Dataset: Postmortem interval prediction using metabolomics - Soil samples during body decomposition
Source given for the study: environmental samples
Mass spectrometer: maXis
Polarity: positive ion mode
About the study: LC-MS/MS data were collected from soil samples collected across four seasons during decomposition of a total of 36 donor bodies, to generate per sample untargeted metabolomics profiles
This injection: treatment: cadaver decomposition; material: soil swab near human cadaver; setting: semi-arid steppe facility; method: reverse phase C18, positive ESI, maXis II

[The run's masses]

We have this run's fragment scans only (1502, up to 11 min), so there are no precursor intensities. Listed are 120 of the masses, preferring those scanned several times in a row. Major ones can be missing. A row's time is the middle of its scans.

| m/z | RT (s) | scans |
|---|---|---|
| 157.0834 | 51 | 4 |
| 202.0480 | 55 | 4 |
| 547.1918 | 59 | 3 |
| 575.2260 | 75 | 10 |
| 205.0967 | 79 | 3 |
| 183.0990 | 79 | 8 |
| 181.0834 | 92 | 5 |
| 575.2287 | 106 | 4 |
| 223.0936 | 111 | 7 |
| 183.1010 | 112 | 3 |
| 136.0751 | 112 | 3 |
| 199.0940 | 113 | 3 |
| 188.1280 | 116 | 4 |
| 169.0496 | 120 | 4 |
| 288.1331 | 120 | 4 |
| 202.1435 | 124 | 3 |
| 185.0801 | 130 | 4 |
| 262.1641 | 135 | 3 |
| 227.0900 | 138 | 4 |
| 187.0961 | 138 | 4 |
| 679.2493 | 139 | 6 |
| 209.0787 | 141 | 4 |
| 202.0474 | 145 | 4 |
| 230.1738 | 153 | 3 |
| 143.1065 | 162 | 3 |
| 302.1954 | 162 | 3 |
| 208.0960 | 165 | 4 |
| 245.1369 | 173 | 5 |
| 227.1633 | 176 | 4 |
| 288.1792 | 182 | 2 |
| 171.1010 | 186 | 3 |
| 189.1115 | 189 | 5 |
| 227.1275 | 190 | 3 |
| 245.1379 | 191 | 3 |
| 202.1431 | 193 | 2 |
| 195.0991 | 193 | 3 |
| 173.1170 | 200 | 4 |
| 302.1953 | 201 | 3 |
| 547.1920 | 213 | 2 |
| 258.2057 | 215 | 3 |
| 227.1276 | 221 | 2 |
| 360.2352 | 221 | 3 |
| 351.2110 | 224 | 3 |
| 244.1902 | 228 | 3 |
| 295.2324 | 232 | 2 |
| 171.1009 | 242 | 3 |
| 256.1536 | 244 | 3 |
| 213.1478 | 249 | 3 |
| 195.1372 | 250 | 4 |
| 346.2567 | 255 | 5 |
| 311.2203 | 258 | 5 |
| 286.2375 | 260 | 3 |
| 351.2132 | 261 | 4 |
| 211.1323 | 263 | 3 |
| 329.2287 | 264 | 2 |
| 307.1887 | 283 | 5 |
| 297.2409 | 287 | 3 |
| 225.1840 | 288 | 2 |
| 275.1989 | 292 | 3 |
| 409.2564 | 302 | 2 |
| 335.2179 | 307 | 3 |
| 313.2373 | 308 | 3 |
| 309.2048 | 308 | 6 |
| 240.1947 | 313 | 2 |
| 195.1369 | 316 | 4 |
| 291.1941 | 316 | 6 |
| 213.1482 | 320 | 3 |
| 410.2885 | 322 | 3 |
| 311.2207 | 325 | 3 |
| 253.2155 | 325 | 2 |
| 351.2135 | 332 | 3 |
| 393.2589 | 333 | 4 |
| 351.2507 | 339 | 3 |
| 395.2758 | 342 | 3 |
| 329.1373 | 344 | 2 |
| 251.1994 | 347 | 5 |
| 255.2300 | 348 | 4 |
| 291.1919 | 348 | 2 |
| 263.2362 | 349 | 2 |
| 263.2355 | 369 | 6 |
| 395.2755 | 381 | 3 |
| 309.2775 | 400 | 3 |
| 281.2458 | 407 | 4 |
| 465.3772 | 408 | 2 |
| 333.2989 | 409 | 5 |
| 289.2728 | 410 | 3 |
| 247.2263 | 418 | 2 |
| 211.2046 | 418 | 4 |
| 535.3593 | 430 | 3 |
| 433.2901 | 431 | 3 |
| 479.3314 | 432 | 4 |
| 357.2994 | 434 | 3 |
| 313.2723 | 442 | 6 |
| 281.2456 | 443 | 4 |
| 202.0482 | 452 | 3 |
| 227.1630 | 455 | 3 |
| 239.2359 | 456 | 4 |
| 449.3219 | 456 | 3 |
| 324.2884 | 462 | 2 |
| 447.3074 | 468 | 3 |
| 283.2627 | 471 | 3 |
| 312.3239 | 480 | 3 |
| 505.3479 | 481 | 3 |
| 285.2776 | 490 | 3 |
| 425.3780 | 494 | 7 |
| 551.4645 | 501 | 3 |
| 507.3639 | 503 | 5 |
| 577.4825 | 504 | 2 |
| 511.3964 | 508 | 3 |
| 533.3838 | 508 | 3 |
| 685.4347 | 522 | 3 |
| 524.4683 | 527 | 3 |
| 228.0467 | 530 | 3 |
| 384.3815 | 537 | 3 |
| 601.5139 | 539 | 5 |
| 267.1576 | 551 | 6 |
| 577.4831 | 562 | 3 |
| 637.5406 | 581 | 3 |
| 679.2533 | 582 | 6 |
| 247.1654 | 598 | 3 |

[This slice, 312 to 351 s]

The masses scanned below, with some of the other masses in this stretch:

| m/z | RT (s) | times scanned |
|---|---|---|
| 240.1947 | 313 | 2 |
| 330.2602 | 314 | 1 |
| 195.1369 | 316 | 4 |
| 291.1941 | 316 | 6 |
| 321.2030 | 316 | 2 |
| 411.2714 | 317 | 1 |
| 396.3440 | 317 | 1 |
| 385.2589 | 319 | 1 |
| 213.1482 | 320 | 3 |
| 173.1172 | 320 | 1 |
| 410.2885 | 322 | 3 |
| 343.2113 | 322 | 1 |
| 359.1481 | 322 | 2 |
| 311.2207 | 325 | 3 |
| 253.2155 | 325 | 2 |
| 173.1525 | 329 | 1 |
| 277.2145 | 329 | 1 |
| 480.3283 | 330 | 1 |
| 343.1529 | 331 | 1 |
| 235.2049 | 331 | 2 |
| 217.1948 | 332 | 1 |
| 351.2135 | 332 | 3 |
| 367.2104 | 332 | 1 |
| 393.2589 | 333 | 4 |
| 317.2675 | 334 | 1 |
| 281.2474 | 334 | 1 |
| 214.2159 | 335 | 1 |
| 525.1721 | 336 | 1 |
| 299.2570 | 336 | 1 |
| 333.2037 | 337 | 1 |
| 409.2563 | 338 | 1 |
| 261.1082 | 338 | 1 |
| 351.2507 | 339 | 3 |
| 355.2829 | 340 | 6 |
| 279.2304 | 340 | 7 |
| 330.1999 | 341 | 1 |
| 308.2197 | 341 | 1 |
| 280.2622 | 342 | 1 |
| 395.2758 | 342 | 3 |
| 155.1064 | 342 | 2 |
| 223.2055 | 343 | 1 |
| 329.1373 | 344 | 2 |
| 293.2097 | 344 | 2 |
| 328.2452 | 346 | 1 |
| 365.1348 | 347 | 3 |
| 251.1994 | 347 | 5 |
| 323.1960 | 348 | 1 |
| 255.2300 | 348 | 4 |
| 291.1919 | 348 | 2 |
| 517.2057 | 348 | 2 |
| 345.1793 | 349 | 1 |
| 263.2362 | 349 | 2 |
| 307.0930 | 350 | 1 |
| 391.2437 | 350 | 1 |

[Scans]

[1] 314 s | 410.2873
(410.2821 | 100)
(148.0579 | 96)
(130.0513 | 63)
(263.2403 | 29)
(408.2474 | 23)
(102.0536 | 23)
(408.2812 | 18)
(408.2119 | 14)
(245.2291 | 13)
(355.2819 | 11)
Fragments with one fitting formula: 102.0536 C4H8NO2+. No formula scored well. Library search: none.

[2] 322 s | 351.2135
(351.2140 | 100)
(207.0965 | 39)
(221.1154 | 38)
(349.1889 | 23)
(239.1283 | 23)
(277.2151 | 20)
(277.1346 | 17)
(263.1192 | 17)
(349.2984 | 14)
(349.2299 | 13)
Ion formula probably C18H32NaO5+. Another ion of the same compound would help confirm this.

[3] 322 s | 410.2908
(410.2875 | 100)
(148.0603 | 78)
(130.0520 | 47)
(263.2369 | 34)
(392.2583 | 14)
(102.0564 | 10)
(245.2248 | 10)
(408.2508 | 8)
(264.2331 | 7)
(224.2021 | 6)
Ion formula probably C23H40NO5+. (p = 0.64). Likely class: Carboxylic acids and derivatives.
Peak assignments: 410.2875 precursor; 264.2331 C17H30NO+ (loss of C6H10O4); 263.2369 C18H31O+ (loss of C5H9NO4); 245.2248 C18H29+ (loss of C5H11NO5); 224.2021 C14H26NO+ (loss of C9H14O4); 148.0603 C5H10NO4+; 102.0564 C4H8NO2+

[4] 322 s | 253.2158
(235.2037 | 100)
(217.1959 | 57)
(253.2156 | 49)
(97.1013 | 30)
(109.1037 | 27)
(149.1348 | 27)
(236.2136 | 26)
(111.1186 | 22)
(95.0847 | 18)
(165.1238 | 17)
Ion formula C16H29O2+; adduct and structure open. (p = 0.99).
Peak assignments: 253.2156 precursor; 235.2037 C16H27O+ (loss of H2O); 217.1959 C16H25+ (loss of 2 H2O); 111.1186 C8H15+ (loss of C8H14O2); 97.1013 C7H13+ (loss of C9H16O2); 95.0847 C7H11+ (loss of C9H18O2)

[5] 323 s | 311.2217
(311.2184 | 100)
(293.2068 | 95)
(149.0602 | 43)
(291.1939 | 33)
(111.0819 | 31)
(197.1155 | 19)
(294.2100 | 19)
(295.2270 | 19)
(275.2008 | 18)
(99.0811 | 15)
Ion formula probably C18H31O4+.

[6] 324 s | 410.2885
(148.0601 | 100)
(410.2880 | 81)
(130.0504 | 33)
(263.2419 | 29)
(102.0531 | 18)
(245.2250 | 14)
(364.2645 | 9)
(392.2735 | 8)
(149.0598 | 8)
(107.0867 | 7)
Likely formula C23H39NO5 ([M+H]+, ion C23H40NO5+). (p = 0.97). Likely class: Carboxylic acids and derivatives.
Peak assignments: 410.2880 precursor; 245.2250 C18H29+ (loss of C5H11NO5); 149.0598 C9H9O2+; 148.0601 C5H10NO4+; 130.0504 C5H8NO3+; 107.0867 C8H11+; 102.0531 C4H8NO2+

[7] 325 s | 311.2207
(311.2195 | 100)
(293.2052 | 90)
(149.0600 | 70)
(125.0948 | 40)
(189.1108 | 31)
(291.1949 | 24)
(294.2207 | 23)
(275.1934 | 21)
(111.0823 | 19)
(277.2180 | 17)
Ion formula probably C18H31O4+.

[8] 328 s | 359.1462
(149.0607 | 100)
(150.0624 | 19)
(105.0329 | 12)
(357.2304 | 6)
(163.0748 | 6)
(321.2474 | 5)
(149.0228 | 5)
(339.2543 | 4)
Likely Triethylene glycol dibenzoate, O=C(OCCOCCOCCOC(=O)c1ccccc1)c1ccccc1 (C20H22O6, [M+H]+). A better scan would help confirm this. (p = 0.77).
Structure candidates for C20H22O6 [M+H]+, most likely first: Triethylene glycol dibenzoate, O=C(OCCOCCOCCOC(=O)c1ccccc1)c1ccccc1: 0.77; something else: 0.23
Peak assignments: 163.0748 C10H11O2+ (loss of C10H12O4); 149.0607 C9H9O2+ (piece *CCOC(=O)c1ccccc1); 149.0228 C8H5O3+; 105.0329 C7H5O+ benzoyl

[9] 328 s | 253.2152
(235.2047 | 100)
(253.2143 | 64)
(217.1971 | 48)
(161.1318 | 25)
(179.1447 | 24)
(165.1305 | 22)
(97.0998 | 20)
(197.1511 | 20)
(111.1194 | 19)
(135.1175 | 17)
Ion formula probably C16H29O2+. A better scan would help confirm this. (p = 0.82).
Peak assignments: 253.2143 precursor; 235.2047 C16H27O+ (loss of H2O); 217.1971 C16H25+ (loss of 2 H2O); 179.1447 C12H19O+ (loss of C4H10O); 135.1175 C10H15+ (loss of C6H14O2); 97.0998 C7H13+ (loss of C9H16O2)

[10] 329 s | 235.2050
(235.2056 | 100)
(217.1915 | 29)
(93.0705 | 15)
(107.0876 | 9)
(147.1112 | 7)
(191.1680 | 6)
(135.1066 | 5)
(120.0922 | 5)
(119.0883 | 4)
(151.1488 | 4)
Ion formula probably C16H27O+. A better scan would help confirm this.

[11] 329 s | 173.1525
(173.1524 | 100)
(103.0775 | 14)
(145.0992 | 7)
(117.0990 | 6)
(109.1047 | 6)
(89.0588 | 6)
Ion formula C10H21O2+; adduct and structure open. A better scan would help confirm this.

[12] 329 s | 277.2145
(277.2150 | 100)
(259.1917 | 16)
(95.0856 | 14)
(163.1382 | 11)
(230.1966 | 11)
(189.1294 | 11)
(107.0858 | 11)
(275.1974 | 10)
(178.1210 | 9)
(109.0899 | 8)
Ion formula probably C18H29O2+. A better scan would help confirm this.

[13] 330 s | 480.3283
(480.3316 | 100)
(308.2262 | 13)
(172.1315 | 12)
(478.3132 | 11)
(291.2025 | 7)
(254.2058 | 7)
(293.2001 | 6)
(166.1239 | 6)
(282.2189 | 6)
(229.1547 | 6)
No formula scored well. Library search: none.

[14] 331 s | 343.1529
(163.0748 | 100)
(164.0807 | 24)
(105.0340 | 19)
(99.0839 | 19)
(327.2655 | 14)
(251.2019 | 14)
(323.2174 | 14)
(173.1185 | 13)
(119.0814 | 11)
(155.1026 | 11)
Tentatively Di(propylene glycol) dibenzoate, CC(COCC(C)OC(=O)c1ccccc1)OC(=O)c1ccccc1 or a related isomer (C20H22O5, [M+H]+). (p = 0.57).
Structure candidates for C20H22O5 [M+H]+, most likely first: Di(propylene glycol) dibenzoate, CC(COCC(C)OC(=O)c1ccccc1)OC(=O)c1ccccc1: 0.43; 2-(2-benzoyloxypropoxy)propyl benzoate, CC(COC(=O)c1ccccc1)OCC(C)OC(=O)c1ccccc1: 0.06; something else: 0.51
Peak assignments: 173.1185 C9H17O3+ (loss of C11H6O2); 163.0748 C10H11O2+ (loss of C10H12O3); 105.0340 C7H5O+

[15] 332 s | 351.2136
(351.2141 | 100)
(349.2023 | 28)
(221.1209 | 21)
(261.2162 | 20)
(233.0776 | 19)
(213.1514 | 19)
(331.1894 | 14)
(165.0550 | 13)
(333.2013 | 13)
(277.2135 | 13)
Ion formula probably C18H32NaO5+. Another ion of the same compound would help confirm this.

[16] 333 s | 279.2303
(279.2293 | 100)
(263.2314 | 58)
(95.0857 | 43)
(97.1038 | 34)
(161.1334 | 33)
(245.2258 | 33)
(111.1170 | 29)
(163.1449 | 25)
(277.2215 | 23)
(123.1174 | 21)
Ion formula probably C18H31O2+.

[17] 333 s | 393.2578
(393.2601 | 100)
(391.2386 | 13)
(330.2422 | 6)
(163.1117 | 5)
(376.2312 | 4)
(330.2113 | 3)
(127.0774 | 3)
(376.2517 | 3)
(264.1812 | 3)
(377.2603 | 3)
Mass differences fit NH3 to 376.2312. Ranked ion formulas (unconfirmed): C22H37N2O2S+ 0.10. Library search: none.

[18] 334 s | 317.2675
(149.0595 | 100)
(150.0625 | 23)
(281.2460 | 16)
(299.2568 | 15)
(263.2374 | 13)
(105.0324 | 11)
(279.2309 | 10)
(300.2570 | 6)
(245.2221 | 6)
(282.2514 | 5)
Likely formula C18H36O4 ([M+H]+, ion C18H37O4+).

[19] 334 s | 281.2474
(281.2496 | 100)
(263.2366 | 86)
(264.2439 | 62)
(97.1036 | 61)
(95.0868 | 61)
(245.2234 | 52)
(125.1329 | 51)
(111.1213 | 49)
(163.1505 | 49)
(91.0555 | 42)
Ion formula C18H33O2+; adduct and structure open.

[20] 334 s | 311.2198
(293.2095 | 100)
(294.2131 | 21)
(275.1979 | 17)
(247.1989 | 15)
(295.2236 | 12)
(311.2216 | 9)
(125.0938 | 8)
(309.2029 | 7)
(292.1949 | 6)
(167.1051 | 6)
Likely formula C18H30O4 ([M+H]+, ion C18H31O4+). (p = 0.80).
Peak assignments: 311.2216 precursor; 293.2095 C18H29O3+ (loss of H2O); 275.1979 C18H27O2+ (loss of 2 H2O); 167.1051 C10H15O2+ (loss of C8H16O2)

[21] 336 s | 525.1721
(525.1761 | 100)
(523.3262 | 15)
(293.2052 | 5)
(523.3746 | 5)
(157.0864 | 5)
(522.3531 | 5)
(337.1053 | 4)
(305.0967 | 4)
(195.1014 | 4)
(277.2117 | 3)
Ion formula C26H30NaO10+; adduct and structure open. Another ion of the same compound would help confirm this.

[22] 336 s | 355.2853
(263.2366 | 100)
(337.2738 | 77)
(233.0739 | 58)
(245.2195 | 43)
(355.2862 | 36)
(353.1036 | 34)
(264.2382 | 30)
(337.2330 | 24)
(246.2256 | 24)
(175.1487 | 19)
Ion formula probably C21H39O4+.

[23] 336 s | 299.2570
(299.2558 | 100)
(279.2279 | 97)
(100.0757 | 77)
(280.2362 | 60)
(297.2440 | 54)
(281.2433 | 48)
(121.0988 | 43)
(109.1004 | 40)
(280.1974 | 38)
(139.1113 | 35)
Ion formula probably C18H35O3+. A better scan would help confirm this. Much of the strong signal is not assigned to this ion.

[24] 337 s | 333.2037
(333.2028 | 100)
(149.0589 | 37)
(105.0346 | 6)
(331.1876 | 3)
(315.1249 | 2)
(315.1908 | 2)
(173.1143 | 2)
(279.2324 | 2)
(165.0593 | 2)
Ion formula probably C20H29O4+. A better scan would help confirm this. (p = 0.71).
Peak assignments: 333.2028 precursor; 149.0589 C9H9O2+ (loss of C11H20O2); 105.0346 C7H5O+

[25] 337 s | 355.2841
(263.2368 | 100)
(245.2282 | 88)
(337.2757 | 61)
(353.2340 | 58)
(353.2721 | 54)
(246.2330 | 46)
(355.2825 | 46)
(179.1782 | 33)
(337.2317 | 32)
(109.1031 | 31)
Probably MG 18:2, C21H38O4, as [M+H]+.

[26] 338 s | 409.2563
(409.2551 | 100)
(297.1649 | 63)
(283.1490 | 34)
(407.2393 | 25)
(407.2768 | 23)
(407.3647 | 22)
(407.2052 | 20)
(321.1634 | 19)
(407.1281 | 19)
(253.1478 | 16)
Ion formula probably C23H37O6+. Another ion of the same compound would help confirm this. Much of the strong signal is not assigned to this ion.

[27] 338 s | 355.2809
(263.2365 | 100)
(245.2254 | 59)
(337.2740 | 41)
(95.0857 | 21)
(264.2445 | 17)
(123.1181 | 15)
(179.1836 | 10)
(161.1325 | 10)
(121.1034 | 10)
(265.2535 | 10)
Tentative: MG 18:2 (C21H38O4, [M+H]+). Double-bond position and branching are not determined. (monoacylglycerol).
Peak assignments: 337.2740 C21H37O3+ (loss of H2O); 265.2535 C18H33O+ (loss of C3H6O3); 263.2365 C18H31O+ (loss of C3H8O3); 245.2254 C18H29+; 161.1325 C12H17+; 123.1181 C9H15+; 95.0857 C7H11+

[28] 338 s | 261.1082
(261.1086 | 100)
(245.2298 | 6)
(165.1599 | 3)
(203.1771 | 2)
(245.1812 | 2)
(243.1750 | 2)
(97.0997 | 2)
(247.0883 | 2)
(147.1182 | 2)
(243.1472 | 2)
Ion formula probably C13H18NaO4+. Another ion of the same compound would help confirm this.

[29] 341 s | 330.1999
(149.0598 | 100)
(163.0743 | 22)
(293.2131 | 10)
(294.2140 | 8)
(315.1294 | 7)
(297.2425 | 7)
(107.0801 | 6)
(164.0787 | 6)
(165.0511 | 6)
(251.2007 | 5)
Likely formula C18H29NO3 ([M+Na]+, ion C18H29NNaO3+). Another ion of the same compound would help confirm this. (p = 0.88).
Peak assignments: 293.2131 C18H29O3+ (loss of NNa); 165.0511 C7H10NaO3+ (loss of C11H19N); 149.0598 C9H9O2+ (loss of C9H20NNaO)

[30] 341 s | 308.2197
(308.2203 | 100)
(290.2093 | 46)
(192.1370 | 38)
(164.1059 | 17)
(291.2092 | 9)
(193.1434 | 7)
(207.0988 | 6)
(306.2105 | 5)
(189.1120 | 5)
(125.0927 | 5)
Appears at about the same time as scan 29, and together they fit one molecule, C18H29NO3, as [M+Na]+ there and [M+H]+ here. The ion is then C18H30NO3+.
Structure candidates for C18H29NO3 [M+H]+, most likely first: CCCCCc1ccc(C(=O)CCCCCCCC(=O)O)[nH]1 (in silico): 0.18; something else: 0.82
Peak assignments: 308.2203 precursor; 290.2093 C18H28NO2+ (loss of H2O); 192.1370 C12H18NO+ (loss of C6H12O2); 164.1059 C10H14NO+ (loss of C8H16O2)

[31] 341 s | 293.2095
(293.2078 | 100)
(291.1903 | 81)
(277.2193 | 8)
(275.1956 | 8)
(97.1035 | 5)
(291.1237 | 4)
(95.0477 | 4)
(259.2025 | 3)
Ion formula probably C18H29O3+. A better scan would help confirm this.

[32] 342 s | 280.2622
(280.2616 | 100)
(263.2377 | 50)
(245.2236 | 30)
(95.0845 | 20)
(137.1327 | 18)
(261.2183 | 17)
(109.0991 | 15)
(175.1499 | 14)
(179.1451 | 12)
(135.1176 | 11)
A weak lead: FA 18:2 amide, C18H33NO, [M+H]+.

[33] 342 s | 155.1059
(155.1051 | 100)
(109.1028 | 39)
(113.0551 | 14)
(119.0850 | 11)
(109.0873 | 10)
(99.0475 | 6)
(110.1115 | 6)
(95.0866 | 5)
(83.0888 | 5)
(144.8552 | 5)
Likely formula C9H14O2 ([M+H]+, ion C9H15O2+). (p = 0.80).
Structure candidates for C9H14O2 [M+H]+, most likely first: Boschnialactone, CC1CCC2CC(=O)OCC12: 0.10; 3-methyl-3-prop-2-enyloxan-2-one, C=CCC1(C)CCCOC1=O: 0.07; (2-Hydroxymethyl-cyclohexyl)-acetic acid lactone, O=C1CC2CCCCC2CO1: 0.06; something else: 0.77
Peak assignments: 155.1051 precursor; 119.0850 C9H11+ (loss of 2 H2O); 109.1028 C8H13+ (loss of CH2O2); 95.0866 C7H11+ (loss of C2H4O2)

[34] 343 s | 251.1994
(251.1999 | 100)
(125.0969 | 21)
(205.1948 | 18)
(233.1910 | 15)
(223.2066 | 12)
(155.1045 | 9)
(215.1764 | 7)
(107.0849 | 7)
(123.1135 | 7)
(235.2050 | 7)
Ion formula C16H27O2+; adduct and structure open. (p = 0.99).
Peak assignments: 251.1999 precursor; 233.1910 C16H25O+ (loss of H2O); 223.2066 C15H27O+ (loss of CO); 205.1948 C15H25+ (loss of CH2O2); 125.0969 C8H13O+ (loss of C8H14O); 107.0849 C8H11+ (loss of C8H16O2)

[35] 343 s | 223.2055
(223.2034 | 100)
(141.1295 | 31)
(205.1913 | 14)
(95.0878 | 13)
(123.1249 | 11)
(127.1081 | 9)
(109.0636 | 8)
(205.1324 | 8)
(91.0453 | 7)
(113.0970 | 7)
Likely formula C15H26O ([M+H]+, ion C15H27O+).

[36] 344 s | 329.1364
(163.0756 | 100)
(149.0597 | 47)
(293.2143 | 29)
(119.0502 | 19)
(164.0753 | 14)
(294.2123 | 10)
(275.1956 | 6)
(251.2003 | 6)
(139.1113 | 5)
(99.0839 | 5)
Ion formula probably C19H21O5+. (p = 0.60).
Peak assignments: 163.0756 C10H11O2+ (loss of C9H10O3); 149.0597 C9H9O2+ (loss of C10H12O3); 139.1113 C9H15O+ (loss of C10H6O4); 119.0502 C8H7O+

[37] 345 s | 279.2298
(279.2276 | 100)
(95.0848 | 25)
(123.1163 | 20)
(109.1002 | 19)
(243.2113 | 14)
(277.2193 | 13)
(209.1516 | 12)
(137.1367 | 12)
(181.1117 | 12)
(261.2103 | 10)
Mass differences fit 2 H2O to 243.2113. Ranked ion formulas (unconfirmed): C18H31O2+ 0.43. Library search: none.

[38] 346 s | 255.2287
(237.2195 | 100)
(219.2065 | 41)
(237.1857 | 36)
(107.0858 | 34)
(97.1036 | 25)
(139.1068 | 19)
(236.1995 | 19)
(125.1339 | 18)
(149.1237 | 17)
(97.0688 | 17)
Ion formula probably C16H31O2+. Much of the strong signal is not assigned to this ion.

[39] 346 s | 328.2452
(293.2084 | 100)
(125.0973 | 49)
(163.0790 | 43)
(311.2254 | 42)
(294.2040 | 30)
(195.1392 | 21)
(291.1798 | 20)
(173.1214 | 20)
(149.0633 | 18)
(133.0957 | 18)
Ion formula probably C18H34NO4+. Another ion of the same compound would help confirm this.

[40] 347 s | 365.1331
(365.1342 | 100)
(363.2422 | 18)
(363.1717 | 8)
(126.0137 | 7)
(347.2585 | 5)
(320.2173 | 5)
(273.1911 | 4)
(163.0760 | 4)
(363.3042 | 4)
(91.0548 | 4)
Ion formula probably C20H22NaO5+. Another ion of the same compound would help confirm this.

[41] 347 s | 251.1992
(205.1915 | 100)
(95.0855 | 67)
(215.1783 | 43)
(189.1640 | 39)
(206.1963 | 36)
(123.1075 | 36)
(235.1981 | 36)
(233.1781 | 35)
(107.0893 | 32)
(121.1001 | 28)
Mass differences fit 2 H2O to 215.1783. No formula scored well. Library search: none.

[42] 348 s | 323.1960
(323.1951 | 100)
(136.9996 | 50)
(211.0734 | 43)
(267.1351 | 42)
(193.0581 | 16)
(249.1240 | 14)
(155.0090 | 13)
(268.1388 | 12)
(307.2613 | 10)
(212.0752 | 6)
Tentatively butyl 3-dibutoxyphosphorylpropanoate, CCCCOC(=O)CCP(=O)(OCCCC)OCCCC (C15H31O5P, [M+H]+). (p = 0.66). Likely class: Organic phosphonic acids and derivatives. A better scan would help confirm this.
Structure candidates for C15H31O5P [M+H]+, most likely first: butyl 3-dibutoxyphosphorylpropanoate, CCCCOC(=O)CCP(=O)(OCCCC)OCCCC: 0.66; something else: 0.34
Peak assignments: 323.1951 precursor; 267.1351 C11H24O5P+ (loss of C4H8); 249.1240 C11H22O4P+ (loss of C4H10O); 211.0734 C7H16O5P+ (loss of C8H16); 155.0090 C3H8O5P+ (loss of C12H24); 136.9996 C3H6O4P+ (loss of C12H26O)

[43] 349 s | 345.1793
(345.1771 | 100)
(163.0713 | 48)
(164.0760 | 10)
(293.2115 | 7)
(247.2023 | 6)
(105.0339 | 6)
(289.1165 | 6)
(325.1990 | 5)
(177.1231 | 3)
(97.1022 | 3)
Elutes with scan 42, and the two masses fit one molecule, C15H31O5P, as [M+H]+ there and [M+Na]+ here. Going by this scan only: Ion formula probably C19H25N2O4+. A better scan would help confirm this. (p = 0.80).
Peak assignments: 345.1771 precursor; 289.1165 C15H17N2O4+ (loss of C4H8); 177.1231 C7H17N2O3+ (loss of C12H8O); 163.0713 C5H11N2O4+ (loss of C14H14); 105.0339 C7H5O+; 97.1022 C7H13+

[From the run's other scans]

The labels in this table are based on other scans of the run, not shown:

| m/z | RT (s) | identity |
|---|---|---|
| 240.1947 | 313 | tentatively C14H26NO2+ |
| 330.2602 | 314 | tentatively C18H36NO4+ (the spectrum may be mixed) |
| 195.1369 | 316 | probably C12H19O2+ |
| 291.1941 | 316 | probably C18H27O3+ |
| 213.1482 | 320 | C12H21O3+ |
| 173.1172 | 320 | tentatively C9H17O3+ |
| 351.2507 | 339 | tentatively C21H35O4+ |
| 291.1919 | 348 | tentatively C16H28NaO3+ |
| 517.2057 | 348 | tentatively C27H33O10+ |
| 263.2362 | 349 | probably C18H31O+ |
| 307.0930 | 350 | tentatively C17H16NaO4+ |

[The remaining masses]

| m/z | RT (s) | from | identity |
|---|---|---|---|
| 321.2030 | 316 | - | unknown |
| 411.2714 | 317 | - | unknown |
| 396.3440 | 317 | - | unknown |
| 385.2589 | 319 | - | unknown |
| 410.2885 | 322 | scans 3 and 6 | probably C23H39NO5 [M+H]+ |
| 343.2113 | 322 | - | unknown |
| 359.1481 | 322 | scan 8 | likely Triethylene glycol dibenzoate, C20H22O6 [M+H]+, usually a lab contaminant |
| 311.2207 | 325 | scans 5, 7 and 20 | probably C18H30O4 [M+H]+ |
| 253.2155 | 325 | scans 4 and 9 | C16H29O2+ |
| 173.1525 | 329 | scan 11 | probably C10H21O2+ |
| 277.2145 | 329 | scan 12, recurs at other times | tentatively C18H29O2+ (perhaps background, or a peak's tail) |
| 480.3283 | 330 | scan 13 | unknown |
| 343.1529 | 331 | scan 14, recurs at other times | tentatively Di(propylene glycol) dibenzoate or an isomer, C20H22O5 [M+H]+, usually a lab contaminant (perhaps background, or a peak's tail) |
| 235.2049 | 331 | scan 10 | tentatively C16H27O+ |
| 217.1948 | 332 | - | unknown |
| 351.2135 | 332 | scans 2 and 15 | tentatively C18H32NaO5+ |
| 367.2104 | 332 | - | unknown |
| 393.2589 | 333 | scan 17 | unknown |
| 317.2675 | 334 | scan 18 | probably C18H36O4 [M+H]+ |
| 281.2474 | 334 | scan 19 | probably C18H33O2+ |
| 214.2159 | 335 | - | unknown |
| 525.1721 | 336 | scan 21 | probably C26H30NaO10+ |
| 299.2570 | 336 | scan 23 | tentatively C18H35O3+ (the spectrum may be mixed) |
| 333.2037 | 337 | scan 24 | tentatively C20H29O4+ |
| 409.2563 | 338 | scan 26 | tentatively C23H37O6+ (the spectrum may be mixed) |
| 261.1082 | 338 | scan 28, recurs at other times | tentatively C13H18NaO4+ (perhaps background, or a peak's tail) |
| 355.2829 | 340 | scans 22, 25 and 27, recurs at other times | likely MG 18:2, C21H38O4 [M+H]+ (perhaps background, or a peak's tail) |
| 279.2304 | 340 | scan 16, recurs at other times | tentatively C18H31O2+ (perhaps background, or a peak's tail) |
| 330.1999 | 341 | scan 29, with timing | probably [M+Na]+ of the molecule that gives 308.2197 (C18H29NO3) |
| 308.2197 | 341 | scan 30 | probably C18H29NO3 [M+H]+ |
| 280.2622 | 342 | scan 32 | tentatively FA 18:2 amide, C18H33NO [M+H]+ |
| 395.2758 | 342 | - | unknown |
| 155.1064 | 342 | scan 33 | probably C9H14O2 [M+H]+ |
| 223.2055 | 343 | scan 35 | probably C15H26O [M+H]+ |
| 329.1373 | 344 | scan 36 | tentatively C19H21O5+ |
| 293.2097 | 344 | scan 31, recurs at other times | tentatively C18H29O3+ (perhaps background, or a peak's tail) |
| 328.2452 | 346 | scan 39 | tentatively C18H34NO4+ |
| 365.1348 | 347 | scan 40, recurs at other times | tentatively C20H22NaO5+ (perhaps background, or a peak's tail) |
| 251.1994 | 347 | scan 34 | C16H27O2+ |
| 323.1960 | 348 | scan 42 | tentatively butyl 3-dibutoxyphosphorylpropanoate, C15H31O5P [M+H]+, usually a lab contaminant |
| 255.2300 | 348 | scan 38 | tentatively C16H31O2+ (the spectrum may be mixed) |
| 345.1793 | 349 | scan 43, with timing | tentatively C19H25N2O4+, though it may just be [M+Na]+ of the molecule that gives 323.1960 (tentatively butyl 3-dibutoxyphosphorylpropanoate), usually a lab contaminant |
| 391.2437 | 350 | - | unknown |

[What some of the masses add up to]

- At 341 s, 2 masses probably come from one molecule, C18H29NO3: 308.2197 [M+H]+ and 330.1999 [M+Na]+.